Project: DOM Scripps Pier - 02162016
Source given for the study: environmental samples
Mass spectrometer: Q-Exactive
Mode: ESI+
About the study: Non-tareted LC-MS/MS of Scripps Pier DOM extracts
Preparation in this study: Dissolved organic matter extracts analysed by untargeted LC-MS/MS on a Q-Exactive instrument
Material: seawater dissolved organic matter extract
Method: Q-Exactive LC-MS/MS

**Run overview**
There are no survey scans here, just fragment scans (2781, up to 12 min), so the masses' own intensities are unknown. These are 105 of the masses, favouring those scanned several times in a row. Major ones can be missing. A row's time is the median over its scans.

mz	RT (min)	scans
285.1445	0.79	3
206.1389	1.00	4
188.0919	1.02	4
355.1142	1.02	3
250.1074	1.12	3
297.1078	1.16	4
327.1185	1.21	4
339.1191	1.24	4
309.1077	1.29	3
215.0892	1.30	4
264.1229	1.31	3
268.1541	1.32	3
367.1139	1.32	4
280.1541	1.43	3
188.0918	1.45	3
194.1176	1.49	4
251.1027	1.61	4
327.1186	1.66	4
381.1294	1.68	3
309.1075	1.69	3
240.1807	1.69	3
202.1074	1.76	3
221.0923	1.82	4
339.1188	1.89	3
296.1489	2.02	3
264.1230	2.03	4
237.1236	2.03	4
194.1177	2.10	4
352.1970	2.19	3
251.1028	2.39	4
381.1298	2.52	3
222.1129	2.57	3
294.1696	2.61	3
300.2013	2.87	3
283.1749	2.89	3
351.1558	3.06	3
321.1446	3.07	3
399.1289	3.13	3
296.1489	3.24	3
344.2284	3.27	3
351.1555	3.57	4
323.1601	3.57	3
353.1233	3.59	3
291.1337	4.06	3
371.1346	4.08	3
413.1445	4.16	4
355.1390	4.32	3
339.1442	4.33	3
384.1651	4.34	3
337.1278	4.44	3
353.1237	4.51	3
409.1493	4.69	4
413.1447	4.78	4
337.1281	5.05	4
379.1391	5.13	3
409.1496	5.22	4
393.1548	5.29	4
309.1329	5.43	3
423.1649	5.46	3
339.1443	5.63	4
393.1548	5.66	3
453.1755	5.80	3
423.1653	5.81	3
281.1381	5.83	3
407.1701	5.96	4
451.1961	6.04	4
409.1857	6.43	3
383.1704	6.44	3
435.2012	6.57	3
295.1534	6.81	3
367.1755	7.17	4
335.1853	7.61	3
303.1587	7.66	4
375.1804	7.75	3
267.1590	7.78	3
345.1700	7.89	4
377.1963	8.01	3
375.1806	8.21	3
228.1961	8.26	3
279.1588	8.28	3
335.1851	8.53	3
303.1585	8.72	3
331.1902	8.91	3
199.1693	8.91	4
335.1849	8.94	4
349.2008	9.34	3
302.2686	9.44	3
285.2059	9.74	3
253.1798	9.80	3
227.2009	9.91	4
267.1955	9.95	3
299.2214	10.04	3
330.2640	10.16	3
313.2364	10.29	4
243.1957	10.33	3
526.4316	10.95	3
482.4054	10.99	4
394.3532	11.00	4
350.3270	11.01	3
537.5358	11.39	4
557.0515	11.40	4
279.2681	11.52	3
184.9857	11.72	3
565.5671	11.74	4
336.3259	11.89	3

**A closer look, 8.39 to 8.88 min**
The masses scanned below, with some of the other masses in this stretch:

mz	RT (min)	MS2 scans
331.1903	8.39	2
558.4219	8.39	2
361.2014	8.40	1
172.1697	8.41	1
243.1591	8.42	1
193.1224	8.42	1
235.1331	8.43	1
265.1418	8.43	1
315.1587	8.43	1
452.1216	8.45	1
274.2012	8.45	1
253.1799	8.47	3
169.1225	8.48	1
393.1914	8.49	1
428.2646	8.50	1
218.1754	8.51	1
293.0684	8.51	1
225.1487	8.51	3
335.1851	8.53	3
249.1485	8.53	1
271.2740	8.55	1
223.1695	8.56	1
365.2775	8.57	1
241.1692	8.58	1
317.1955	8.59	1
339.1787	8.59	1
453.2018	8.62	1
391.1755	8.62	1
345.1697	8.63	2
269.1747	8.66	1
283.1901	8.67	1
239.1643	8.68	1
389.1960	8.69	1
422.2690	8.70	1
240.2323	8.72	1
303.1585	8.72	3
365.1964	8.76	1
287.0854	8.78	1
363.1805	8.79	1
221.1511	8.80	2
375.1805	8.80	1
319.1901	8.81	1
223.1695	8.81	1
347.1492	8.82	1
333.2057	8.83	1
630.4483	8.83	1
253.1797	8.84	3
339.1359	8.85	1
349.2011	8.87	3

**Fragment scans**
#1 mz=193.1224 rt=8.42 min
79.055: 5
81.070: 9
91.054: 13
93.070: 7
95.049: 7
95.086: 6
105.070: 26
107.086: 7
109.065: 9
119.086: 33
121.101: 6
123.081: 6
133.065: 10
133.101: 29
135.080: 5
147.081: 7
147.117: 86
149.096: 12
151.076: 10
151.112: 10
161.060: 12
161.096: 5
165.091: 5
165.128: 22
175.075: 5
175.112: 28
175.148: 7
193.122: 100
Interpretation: Ion formula C12H17O2+; adduct and structure open. Confidence 1.00.
Annotated peaks: 79.055 C6H7+; 81.070 C6H9+; 91.054 C7H7+; 93.070 C7H9+; 95.049 C6H7O+ loss of C6H10O; 95.086 C7H11+ loss of C5H6O2; 105.070 C8H9+ loss of C4H8O2; 107.086 C8H11+ loss of C4H6O2; 109.065 C7H9O+ loss of C5H8O; 119.086 C9H11+ loss of C3H6O2; 121.101 C9H13+ loss of C3H4O2; 123.081 C8H11O+ loss of C4H6O; 133.065 C9H9O+ loss of C3H8O; 133.101 C10H13+ loss of C2H4O2; 135.080 C9H11O+ loss of C3H6O; 147.081 C10H11O+ loss of C2H6O; 147.117 C11H15+ loss of CH2O2; 149.096 C10H13O+ loss of C2H4O; 151.076 C9H11O2+ loss of C3H6; 151.112 C10H15O+ loss of C2H2O; 161.096 C11H13O+ loss of CH4O; 165.091 C10H13O2+ loss of C2H4; 165.128 C11H17O+ loss of CO; 175.112 C12H15O+ loss of H2O; 193.122 C12H17O2+ precursor

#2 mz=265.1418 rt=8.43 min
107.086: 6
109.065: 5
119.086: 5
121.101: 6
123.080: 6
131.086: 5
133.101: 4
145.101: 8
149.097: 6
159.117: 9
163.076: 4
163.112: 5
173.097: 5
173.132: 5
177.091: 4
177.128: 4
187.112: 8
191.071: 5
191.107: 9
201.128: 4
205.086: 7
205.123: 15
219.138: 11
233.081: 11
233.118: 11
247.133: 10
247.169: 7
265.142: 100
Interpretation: Ion formula C13H22NaO4+; adduct and structure open. This ion alone may not settle the call. Confidence 0.92.
Annotated peaks: 107.086 C8H11+; 109.065 C7H9O+; 119.086 C9H11+; 121.101 C9H13+; 123.080 C8H11O+; 131.086 C10H11+; 133.101 C10H13+; 145.101 C11H13+; 149.097 C10H13O+; 159.117 C12H15+; 163.076 C10H11O2+; 163.112 C11H15O+; 173.097 C12H13O+; 173.132 C13H17+; 177.091 C11H13O2+; 177.128 C12H17O+; 187.112 C13H15O+; 191.107 C12H15O2+; 205.123 C13H17O2+; 265.142 C13H22NaO4+ precursor

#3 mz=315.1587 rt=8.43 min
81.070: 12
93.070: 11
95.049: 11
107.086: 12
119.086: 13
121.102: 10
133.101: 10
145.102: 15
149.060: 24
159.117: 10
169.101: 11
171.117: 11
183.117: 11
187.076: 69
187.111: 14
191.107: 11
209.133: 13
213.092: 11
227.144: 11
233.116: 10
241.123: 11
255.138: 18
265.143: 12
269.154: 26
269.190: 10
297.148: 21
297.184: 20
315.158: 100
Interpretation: Ion formula C19H23O4+; adduct and structure open. Confidence 1.00.
Annotated peaks: 81.070 C6H9+; 93.070 C7H9+; 95.049 C6H7O+; 107.086 C8H11+; 119.086 C9H11+; 121.102 C9H13+; 133.101 C10H13+; 145.102 C11H13+; 149.060 C9H9O2+; 159.117 C12H15+; 169.101 C13H13+; 171.117 C13H15+; 183.117 C14H15+; 187.076 C12H11O2+; 187.111 C13H15O+; 191.107 C12H15O2+; 209.133 C16H17+; 213.092 C14H13O2+; 227.144 C16H19O+ loss of C3H4O3; 241.123 C16H17O2+ loss of C3H6O2; 255.138 C17H19O2+ loss of C2H4O2; 269.154 C18H21O2+ loss of CH2O2; 297.148 C19H21O3+ loss of H2O; 315.158 C19H23O4+ precursor

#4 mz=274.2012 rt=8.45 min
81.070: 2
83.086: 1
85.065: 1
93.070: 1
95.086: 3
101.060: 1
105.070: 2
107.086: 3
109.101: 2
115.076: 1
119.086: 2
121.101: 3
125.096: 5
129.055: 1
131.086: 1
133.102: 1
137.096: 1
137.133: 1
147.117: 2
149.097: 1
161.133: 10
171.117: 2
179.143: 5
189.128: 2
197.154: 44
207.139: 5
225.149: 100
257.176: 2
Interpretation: Ion formula C14H28NO4+; adduct and structure open. Confidence 1.00.
Annotated peaks: 125.096 C8H13O+; 161.133 C12H17+; 179.143 C12H19O+; 197.154 C12H21O2+ loss of C2H7NO2; 207.139 C13H19O2+; 225.149 C13H21O3+

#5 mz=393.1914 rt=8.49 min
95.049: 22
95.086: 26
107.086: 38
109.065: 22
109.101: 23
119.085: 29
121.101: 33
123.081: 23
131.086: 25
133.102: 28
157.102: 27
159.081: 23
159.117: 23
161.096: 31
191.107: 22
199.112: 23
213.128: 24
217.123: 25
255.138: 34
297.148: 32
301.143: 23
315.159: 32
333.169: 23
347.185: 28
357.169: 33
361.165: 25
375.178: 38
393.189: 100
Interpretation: C21H29O7+; most likely C21H28O7 as [M+H]+. No structure assigned. Confidence 0.83.
Annotated peaks: 95.049 C6H7O+; 95.086 C7H11+; 107.086 C8H11+; 109.065 C7H9O+; 109.101 C8H13+; 119.085 C9H11+; 121.101 C9H13+; 123.081 C8H11O+; 131.086 C10H11+; 133.102 C10H13+; 157.102 C12H13+; 159.081 C11H11O+; 159.117 C12H15+; 161.096 C11H13O+; 191.107 C12H15O2+; 199.112 C14H15O+; 213.128 C15H17O+; 217.123 C14H17O2+; 255.138 C17H19O2+; 297.148 C19H21O3+; 301.143 C18H21O4+ loss of C3H8O3; 315.159 C19H23O4+ loss of C2H6O3; 333.169 C19H25O5+ loss of C2H4O2; 347.185 C20H27O5+ loss of CH2O2; 361.165 C20H25O6+ loss of CH4O; 393.189 C21H29O7+ precursor

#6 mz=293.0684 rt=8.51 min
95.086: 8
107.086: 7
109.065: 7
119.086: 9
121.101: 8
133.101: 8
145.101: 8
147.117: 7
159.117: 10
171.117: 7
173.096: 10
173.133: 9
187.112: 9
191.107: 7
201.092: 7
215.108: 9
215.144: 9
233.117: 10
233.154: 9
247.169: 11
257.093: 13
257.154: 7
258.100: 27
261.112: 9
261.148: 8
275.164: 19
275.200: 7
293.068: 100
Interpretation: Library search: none. No formula scored well. Mass differences fit HCl to 257.093. Fragments with one fitting formula: 145.101 C11H13+, 133.101 C10H13+, 121.101 C9H13+, 119.086 C9H11+, 109.065 C7H9O+, 107.086 C8H11+, 95.086 C7H11+.

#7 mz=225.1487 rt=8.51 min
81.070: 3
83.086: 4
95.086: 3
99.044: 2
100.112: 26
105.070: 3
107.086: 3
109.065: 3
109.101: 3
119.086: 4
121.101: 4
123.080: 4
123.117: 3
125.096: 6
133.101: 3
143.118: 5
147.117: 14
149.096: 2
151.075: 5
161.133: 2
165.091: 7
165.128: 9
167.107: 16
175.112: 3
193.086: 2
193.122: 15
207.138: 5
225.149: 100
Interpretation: C13H21O3+; most likely C13H20O3 as [M+H]+. No structure assigned. Confidence 0.76.
Annotated peaks: 81.070 C6H9+; 83.086 C6H11+; 95.086 C7H11+; 99.044 C5H7O2+; 105.070 C8H9+; 107.086 C8H11+; 109.065 C7H9O+; 109.101 C8H13+; 119.086 C9H11+; 121.101 C9H13+; 123.080 C8H11O+; 123.117 C9H15+; 125.096 C8H13O+; 133.101 C10H13+ loss of C3H8O3; 147.117 C11H15+ loss of C2H6O3; 149.096 C10H13O+ loss of C3H8O2; 151.075 C9H11O2+ loss of C4H10O; 161.133 C12H17+ loss of CH2O2 + H2O; 165.091 C10H13O2+ loss of C3H8O; 165.128 C11H17O+ loss of C2H4O2; 167.107 C10H15O2+ loss of C3H6O; 175.112 C12H15O+; 193.122 C12H17O2+ loss of CH4O; 207.138 C13H19O2+ loss of H2O; 225.149 C13H21O3+ precursor

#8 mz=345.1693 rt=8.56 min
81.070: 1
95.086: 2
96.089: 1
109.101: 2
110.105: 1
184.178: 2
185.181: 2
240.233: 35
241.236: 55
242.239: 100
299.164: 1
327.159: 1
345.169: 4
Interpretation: Ion formula C20H25O5+; adduct and structure open. This scan alone may not settle the call. Much of the strong signal is not assigned to this ion.

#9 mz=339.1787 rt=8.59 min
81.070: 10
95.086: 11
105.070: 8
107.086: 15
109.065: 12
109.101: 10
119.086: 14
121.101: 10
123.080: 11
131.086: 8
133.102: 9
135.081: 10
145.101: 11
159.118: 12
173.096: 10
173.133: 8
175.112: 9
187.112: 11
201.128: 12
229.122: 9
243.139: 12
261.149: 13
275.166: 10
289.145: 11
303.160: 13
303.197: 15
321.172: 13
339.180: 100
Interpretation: C18H27O6+; most likely C18H26O6 as [M+H]+. No structure assigned. Confidence 0.94.
Annotated peaks: 81.070 C6H9+; 95.086 C7H11+; 105.070 C8H9+; 107.086 C8H11+; 109.065 C7H9O+; 109.101 C8H13+; 119.086 C9H11+; 121.101 C9H13+; 123.080 C8H11O+; 131.086 C10H11+; 133.102 C10H13+; 135.081 C9H11O+; 145.101 C11H13+; 159.118 C12H15+; 173.096 C12H13O+; 173.133 C13H17+; 175.112 C12H15O+; 187.112 C13H15O+; 201.128 C14H17O+; 229.122 C15H17O2+; 243.139 C16H19O2+; 261.149 C16H21O3+ loss of C2H6O3; 303.160 C18H23O4+ loss of 2 H2O; 339.180 C18H27O6+ precursor

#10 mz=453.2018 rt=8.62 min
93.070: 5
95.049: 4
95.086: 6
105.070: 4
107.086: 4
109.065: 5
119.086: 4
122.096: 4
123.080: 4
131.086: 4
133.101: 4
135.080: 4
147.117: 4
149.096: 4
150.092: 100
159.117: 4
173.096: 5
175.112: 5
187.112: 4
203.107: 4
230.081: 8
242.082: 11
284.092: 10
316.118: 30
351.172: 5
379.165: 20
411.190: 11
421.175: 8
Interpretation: Best ion formula, uncertain: C25H29N2O6+. Confidence 0.88.
Annotated peaks: 93.070 C7H9+; 95.049 C6H7O+; 95.086 C7H11+; 105.070 C8H9+; 109.065 C7H9O+; 119.086 C9H11+; 133.101 C10H13+; 135.080 C9H11O+; 150.092 C9H12NO+; 173.096 C12H13O+; 175.112 C12H15O+; 230.081 C13H12NO3+; 242.082 C14H12NO3+; 284.092 C16H14NO4+; 316.118 C17H18NO5+; 351.172 C21H23N2O3+; 379.165 C22H23N2O4+ loss of C3H6O2; 421.175 C24H25N2O5+ loss of CH4O

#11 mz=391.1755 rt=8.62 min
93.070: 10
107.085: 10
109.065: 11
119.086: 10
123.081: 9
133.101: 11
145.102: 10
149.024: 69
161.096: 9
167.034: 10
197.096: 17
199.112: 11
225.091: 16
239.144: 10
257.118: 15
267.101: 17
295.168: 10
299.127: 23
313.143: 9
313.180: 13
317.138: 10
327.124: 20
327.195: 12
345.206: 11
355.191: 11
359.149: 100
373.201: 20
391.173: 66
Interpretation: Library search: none. Candidate ion formulas, none certain: C21H27O7+ 0.58. If right, neutral C21H26O7, [M+H]+. Under C21H27O7+: fragment formulas: 359.149 C20H23O6+, 317.138 C18H21O5+, 313.180 C20H25O3+, 313.143 C19H21O4+, 299.127 C18H19O4+, 257.118 C16H17O3+, 239.144 C17H19O+, 225.091 C15H13O2+, 199.112 C14H15O+, 197.096 C14H13O+, 167.034 C8H7O4+, 161.096 C11H13O+, 149.024 C8H5O3+, 145.102 C11H13+, 133.101 C10H13+, 123.081 C8H11O+, 119.086 C9H11+, 109.065 C7H9O+, 107.085 C8H11+, 93.070 C7H9+. Mass differences fit CH4O to 359.149.

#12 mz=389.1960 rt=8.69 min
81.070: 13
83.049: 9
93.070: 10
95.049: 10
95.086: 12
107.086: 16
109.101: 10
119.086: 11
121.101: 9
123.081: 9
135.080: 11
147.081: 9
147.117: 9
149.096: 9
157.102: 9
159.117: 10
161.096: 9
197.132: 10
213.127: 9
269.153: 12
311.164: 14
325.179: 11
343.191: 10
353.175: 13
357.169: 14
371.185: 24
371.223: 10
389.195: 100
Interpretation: Ion formula C22H29O6+; adduct and structure open. Confidence 1.00.
Annotated peaks: 81.070 C6H9+; 83.049 C5H7O+; 93.070 C7H9+; 95.049 C6H7O+; 95.086 C7H11+; 107.086 C8H11+; 109.101 C8H13+; 119.086 C9H11+; 121.101 C9H13+; 123.081 C8H11O+; 135.080 C9H11O+; 147.081 C10H11O+; 147.117 C11H15+; 149.096 C10H13O+; 157.102 C12H13+; 159.117 C12H15+; 161.096 C11H13O+; 197.132 C15H17+; 213.127 C15H17O+; 311.164 C20H23O3+ loss of C2H6O3; 343.191 C21H27O4+ loss of CH2O2; 353.175 C22H25O4+ loss of 2 H2O; 357.169 C21H25O5+ loss of CH4O; 371.185 C22H27O5+ loss of H2O; 389.195 C22H29O6+ precursor

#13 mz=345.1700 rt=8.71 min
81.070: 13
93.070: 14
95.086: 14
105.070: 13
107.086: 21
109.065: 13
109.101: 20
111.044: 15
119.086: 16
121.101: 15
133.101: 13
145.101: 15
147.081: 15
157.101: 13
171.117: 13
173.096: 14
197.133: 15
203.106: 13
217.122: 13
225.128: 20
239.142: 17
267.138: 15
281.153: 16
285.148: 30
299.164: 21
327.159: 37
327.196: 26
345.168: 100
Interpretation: Ion formula C20H25O5+; adduct and structure open. Confidence 1.00.
Annotated peaks: 81.070 C6H9+; 93.070 C7H9+; 95.086 C7H11+; 105.070 C8H9+; 107.086 C8H11+; 109.065 C7H9O+; 109.101 C8H13+; 111.044 C6H7O2+; 119.086 C9H11+; 121.101 C9H13+; 133.101 C10H13+; 145.101 C11H13+; 147.081 C10H11O+; 157.101 C12H13+; 171.117 C13H15+; 173.096 C12H13O+; 197.133 C15H17+; 217.122 C14H17O2+; 225.128 C16H17O+; 267.138 C18H19O2+ loss of C2H6O3; 281.153 C19H21O2+ loss of CH2O2 + H2O; 285.148 C18H21O3+ loss of C2H4O2; 299.164 C19H23O3+ loss of CH2O2; 327.159 C20H23O4+ loss of H2O; 345.168 C20H25O5+ precursor

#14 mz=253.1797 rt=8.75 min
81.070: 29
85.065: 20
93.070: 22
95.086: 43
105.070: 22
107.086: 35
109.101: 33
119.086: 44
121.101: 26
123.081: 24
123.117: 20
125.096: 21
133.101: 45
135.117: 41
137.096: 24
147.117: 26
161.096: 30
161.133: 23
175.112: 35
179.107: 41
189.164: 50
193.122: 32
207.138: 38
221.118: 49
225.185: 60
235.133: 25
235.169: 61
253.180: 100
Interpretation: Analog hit: 5-hydroxyculmorin | CC1(C)C(O)CCC2(C)C3C(O)CC2(C)C(O)C31 | [M+H-H2O]+ | delta +15.9949 | +O. (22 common, 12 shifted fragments) Ion formula C15H25O3+. The link is tentative.
Annotated peaks: 81.070 C6H9+; 85.065 C5H9O+; 93.070 C7H9+; 95.086 C7H11+; 105.070 C8H9+; 107.086 C8H11+; 109.101 C8H13+; 119.086 C9H11+; 121.101 C9H13+; 123.081 C8H11O+; 123.117 C9H15+; 125.096 C8H13O+; 133.101 C10H13+; 135.117 C10H15+; 137.096 C9H13O+; 147.117 C11H15+; 161.133 C12H17+ loss of C3H8O3; 175.112 C12H15O+; 179.107 C11H15O2+ loss of C4H10O; 193.122 C12H17O2+ loss of C3H8O; 235.169 C15H23O2+ loss of H2O; 253.180 C15H25O3+ precursor

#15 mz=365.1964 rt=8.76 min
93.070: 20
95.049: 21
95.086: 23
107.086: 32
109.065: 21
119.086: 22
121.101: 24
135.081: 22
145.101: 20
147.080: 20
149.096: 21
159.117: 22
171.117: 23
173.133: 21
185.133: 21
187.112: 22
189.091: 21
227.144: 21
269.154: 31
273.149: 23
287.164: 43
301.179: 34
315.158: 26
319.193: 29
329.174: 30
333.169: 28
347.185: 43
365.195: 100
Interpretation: Ion formula C20H29O6+; adduct and structure open. Confidence 1.00.
Annotated peaks: 93.070 C7H9+; 95.049 C6H7O+; 95.086 C7H11+; 107.086 C8H11+; 109.065 C7H9O+; 119.086 C9H11+; 121.101 C9H13+; 135.081 C9H11O+; 145.101 C11H13+; 147.080 C10H11O+; 149.096 C10H13O+; 159.117 C12H15+; 171.117 C13H15+; 173.133 C13H17+; 185.133 C14H17+; 187.112 C13H15O+; 189.091 C12H13O2+; 227.144 C16H19O+; 269.154 C18H21O2+; 273.149 C17H21O3+ loss of C3H8O3; 287.164 C18H23O3+ loss of C2H6O3; 301.179 C19H25O3+ loss of CH2O2 + H2O; 329.174 C20H25O4+ loss of 2 H2O; 333.169 C19H25O5+ loss of CH4O; 347.185 C20H27O5+ loss of H2O; 365.195 C20H29O6+ precursor

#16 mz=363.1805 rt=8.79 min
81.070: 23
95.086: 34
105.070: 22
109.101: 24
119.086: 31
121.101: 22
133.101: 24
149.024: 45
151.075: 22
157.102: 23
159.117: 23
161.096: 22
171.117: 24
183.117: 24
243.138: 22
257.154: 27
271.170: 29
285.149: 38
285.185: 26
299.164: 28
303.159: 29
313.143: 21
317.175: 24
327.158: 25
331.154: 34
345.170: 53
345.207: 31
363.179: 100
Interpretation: C20H27O6+; most likely C20H26O6 as [M+H]+. No structure assigned. Confidence 0.71.
Annotated peaks: 81.070 C6H9+; 95.086 C7H11+; 105.070 C8H9+; 109.101 C8H13+; 119.086 C9H11+; 121.101 C9H13+; 133.101 C10H13+; 149.024 C8H5O3+; 151.075 C9H11O2+; 157.102 C12H13+; 159.117 C12H15+; 161.096 C11H13O+; 171.117 C13H15+; 183.117 C14H15+; 243.138 C16H19O2+; 257.154 C17H21O2+; 271.170 C18H23O2+ loss of C2H4O4; 285.149 C18H21O3+ loss of C2H6O3; 285.185 C19H25O2+ loss of CH2O4; 299.164 C19H23O3+ loss of CH2O2 + H2O; 303.159 C18H23O4+ loss of C2H4O2; 317.175 C19H25O4+ loss of CH2O2; 331.154 C19H23O5+ loss of CH4O; 345.170 C20H25O5+ loss of H2O; 363.179 C20H27O6+ precursor

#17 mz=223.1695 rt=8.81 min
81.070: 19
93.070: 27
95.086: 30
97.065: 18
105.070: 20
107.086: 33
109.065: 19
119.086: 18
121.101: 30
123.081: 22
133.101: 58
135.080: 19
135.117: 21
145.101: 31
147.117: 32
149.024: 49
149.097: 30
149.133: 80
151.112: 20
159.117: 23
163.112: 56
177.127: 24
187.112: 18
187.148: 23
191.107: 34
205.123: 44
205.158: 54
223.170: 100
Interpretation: C14H23O2+; most likely C14H22O2 as [M+H]+. No structure assigned. Confidence 0.86.
Annotated peaks: 81.070 C6H9+; 93.070 C7H9+; 95.086 C7H11+; 97.065 C6H9O+; 105.070 C8H9+; 107.086 C8H11+; 109.065 C7H9O+; 119.086 C9H11+; 121.101 C9H13+; 123.081 C8H11O+; 133.101 C10H13+ loss of C4H10O2; 135.080 C9H11O+ loss of C5H12O; 135.117 C10H15+ loss of C4H8O2; 145.101 C11H13+; 147.117 C11H15+ loss of C3H8O2; 149.097 C10H13O+ loss of C4H10O; 149.133 C11H17+ loss of C3H6O2; 151.112 C10H15O+ loss of C4H8O; 159.117 C12H15+; 163.112 C11H15O+ loss of C3H8O; 177.127 C12H17O+ loss of C2H6O; 187.148 C14H19+ loss of 2 H2O; 205.158 C14H21O+ loss of H2O; 223.170 C14H23O2+ precursor

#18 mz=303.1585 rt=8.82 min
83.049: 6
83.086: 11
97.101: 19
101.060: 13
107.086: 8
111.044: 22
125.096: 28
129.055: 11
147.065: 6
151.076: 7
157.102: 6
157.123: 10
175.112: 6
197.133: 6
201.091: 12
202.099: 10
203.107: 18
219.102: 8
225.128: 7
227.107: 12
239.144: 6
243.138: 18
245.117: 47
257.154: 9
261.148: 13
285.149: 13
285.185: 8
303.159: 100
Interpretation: Ion formula C18H23O4+; adduct and structure open. Confidence 1.00.
Annotated peaks: 83.049 C5H7O+; 83.086 C6H11+; 97.101 C7H13+; 101.060 C5H9O2+; 107.086 C8H11+; 111.044 C6H7O2+; 125.096 C8H13O+; 129.055 C6H9O3+; 147.065 C6H11O4+; 151.076 C9H11O2+; 157.102 C12H13+; 157.123 C9H17O2+; 175.112 C12H15O+; 197.133 C15H17+; 201.091 C13H13O2+; 202.099 C13H14O2+•; 203.107 C13H15O2+; 219.102 C13H15O3+ loss of C5H8O; 225.128 C16H17O+ loss of C2H6O3; 227.107 C15H15O2+ loss of C3H8O2; 239.144 C17H19O+ loss of CH2O2 + H2O; 243.138 C16H19O2+ loss of C2H4O2; 245.117 C15H17O3+ loss of C3H6O; 257.154 C17H21O2+ loss of CH2O2; 261.148 C16H21O3+ loss of C2H2O; 285.149 C18H21O3+ loss of H2O; 303.159 C18H23O4+ precursor

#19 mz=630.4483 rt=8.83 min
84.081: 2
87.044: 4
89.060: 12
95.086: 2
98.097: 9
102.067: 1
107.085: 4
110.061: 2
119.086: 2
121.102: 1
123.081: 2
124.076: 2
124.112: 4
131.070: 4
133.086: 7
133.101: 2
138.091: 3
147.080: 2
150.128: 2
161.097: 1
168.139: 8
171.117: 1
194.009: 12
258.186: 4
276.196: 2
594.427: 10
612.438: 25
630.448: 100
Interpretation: C36H60N3O6+; most likely C36H59N3O6 as [M+H]+. No structure assigned. Confidence 0.79.
Annotated peaks: 84.081 C5H10N+; 87.044 C4H7O2+; 95.086 C7H11+; 98.097 C6H12N+; 107.085 C8H11+; 110.061 C6H8NO+; 119.086 C9H11+; 121.102 C9H13+; 123.081 C8H11O+; 124.076 C7H10NO+; 124.112 C8H14N+; 131.070 C6H11O3+; 133.101 C10H13+; 138.091 C8H12NO+; 147.080 C10H11O+; 150.128 C10H16N+; 161.097 C11H13O+; 168.139 C10H18NO+; 171.117 C13H15+; 258.186 C17H24NO+; 276.196 C17H26NO2+; 594.427 C36H56N3O4+ loss of 2 H2O; 612.438 C36H58N3O5+ loss of H2O; 630.448 C36H60N3O6+ precursor
Possible structures for C36H59N3O6 [M+H]+ (probability): CCC1C=CCCC2(CC3CCC4C(C(=O)OCCCCCCCCCCCCCC(=O)[O-])C5(CCCC(C)O5)NC(=[N+]34)N2)O1: 20%; none of these: 80%

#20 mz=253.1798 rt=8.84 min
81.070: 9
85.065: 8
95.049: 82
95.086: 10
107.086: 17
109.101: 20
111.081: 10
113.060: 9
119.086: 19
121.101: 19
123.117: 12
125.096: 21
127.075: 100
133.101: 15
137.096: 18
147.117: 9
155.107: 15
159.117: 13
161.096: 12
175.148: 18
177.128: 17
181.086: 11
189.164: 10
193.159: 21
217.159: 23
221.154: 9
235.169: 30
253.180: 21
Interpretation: C15H25O3+; most likely C15H24O3 as [M+H]+. No structure assigned. Confidence 0.97.
Annotated peaks: 81.070 C6H9+; 85.065 C5H9O+; 95.049 C6H7O+; 95.086 C7H11+; 107.086 C8H11+; 109.101 C8H13+; 111.081 C7H11O+; 113.060 C6H9O2+; 119.086 C9H11+; 121.101 C9H13+; 123.117 C9H15+; 125.096 C8H13O+; 127.075 C7H11O2+; 133.101 C10H13+; 137.096 C9H13O+; 147.117 C11H15+; 155.107 C9H15O2+ loss of C6H10O; 159.117 C12H15+; 175.148 C13H19+ loss of C2H6O3; 177.128 C12H17O+ loss of C3H8O2; 181.086 C10H13O3+ loss of C5H12; 189.164 C14H21+ loss of CH2O2 + H2O; 193.159 C13H21O+ loss of C2H4O2; 217.159 C15H21O+ loss of 2 H2O; 221.154 C14H21O2+ loss of CH4O; 235.169 C15H23O2+ loss of H2O; 253.180 C15H25O3+ precursor

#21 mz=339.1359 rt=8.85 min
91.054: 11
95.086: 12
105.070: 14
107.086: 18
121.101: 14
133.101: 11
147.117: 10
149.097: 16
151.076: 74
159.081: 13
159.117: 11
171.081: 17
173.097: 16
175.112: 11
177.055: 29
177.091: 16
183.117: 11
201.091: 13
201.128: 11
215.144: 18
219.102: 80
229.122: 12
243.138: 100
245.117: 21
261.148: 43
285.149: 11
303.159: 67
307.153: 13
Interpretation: Best ion formula, uncertain: C18H24ClO4+. This ion alone may not settle the call. Confidence 0.74.
Annotated peaks: 91.054 C7H7+; 95.086 C7H11+; 105.070 C8H9+; 107.086 C8H11+; 121.101 C9H13+; 133.101 C10H13+; 147.117 C11H15+; 149.097 C10H13O+; 151.076 C9H11O2+; 159.081 C11H11O+; 159.117 C12H15+; 171.081 C12H11O+; 173.097 C12H13O+; 175.112 C12H15O+; 177.055 C10H9O3+; 177.091 C11H13O2+; 183.117 C14H15+; 201.091 C13H13O2+; 201.128 C14H17O+; 215.144 C15H19O+; 219.102 C13H15O3+; 229.122 C15H17O2+; 243.138 C16H19O2+ loss of C2H5ClO2; 245.117 C15H17O3+ loss of C3H7ClO; 261.148 C16H21O3+ loss of C2H3ClO; 285.149 C18H21O3+; 303.159 C18H23O4+ loss of HCl

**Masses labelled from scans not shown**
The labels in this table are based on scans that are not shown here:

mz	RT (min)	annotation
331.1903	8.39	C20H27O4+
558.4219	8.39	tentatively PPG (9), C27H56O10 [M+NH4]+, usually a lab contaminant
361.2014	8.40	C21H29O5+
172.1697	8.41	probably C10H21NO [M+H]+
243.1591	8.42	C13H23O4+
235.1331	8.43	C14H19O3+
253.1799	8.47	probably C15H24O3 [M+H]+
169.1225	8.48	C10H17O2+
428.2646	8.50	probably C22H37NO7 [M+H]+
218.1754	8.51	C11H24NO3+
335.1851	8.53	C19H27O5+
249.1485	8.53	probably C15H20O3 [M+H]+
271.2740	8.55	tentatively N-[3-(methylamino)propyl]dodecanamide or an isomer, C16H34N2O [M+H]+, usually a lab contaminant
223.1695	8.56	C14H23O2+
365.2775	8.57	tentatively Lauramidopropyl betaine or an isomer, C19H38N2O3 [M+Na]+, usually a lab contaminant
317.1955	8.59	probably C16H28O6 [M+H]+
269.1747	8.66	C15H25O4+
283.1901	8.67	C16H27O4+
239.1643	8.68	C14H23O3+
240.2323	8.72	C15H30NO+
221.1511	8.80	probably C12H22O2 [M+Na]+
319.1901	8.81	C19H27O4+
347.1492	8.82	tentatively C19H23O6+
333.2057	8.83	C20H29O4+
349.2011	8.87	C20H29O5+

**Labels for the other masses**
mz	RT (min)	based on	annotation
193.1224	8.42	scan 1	C12H17O2+
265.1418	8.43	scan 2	probably C13H22NaO4+
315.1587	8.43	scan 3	C19H23O4+
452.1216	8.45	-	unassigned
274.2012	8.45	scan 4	C14H28NO4+
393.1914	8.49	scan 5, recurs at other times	probably C21H28O7 [M+H]+ (perhaps background, or a peak's tail)
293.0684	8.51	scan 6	unassigned
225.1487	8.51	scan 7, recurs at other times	probably C13H20O3 [M+H]+ (perhaps background, or a peak's tail)
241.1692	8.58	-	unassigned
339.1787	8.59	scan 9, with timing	probably C18H26O6 [M+H]+, though it may just be [M+Na]+ of the molecule that gives 317.1955 (C16H28O6)
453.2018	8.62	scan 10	tentatively C25H29N2O6+
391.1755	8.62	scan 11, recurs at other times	unassigned (perhaps background, or a peak's tail)
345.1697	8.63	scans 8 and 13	probably C20H25O5+ (the spectrum may be mixed)
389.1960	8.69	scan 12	C22H29O6+
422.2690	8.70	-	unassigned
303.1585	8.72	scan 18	C18H23O4+
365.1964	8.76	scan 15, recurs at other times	C20H29O6+ (perhaps background, or a peak's tail)
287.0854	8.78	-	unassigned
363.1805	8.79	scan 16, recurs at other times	probably C20H26O6 [M+H]+ (perhaps background, or a peak's tail)
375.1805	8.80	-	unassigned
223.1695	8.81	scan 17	probably C14H22O2 [M+H]+
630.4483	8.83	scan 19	probably C36H59N3O6 [M+H]+
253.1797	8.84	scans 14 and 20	probably C15H24O3 [M+H]+
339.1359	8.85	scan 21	tentatively C18H24ClO4+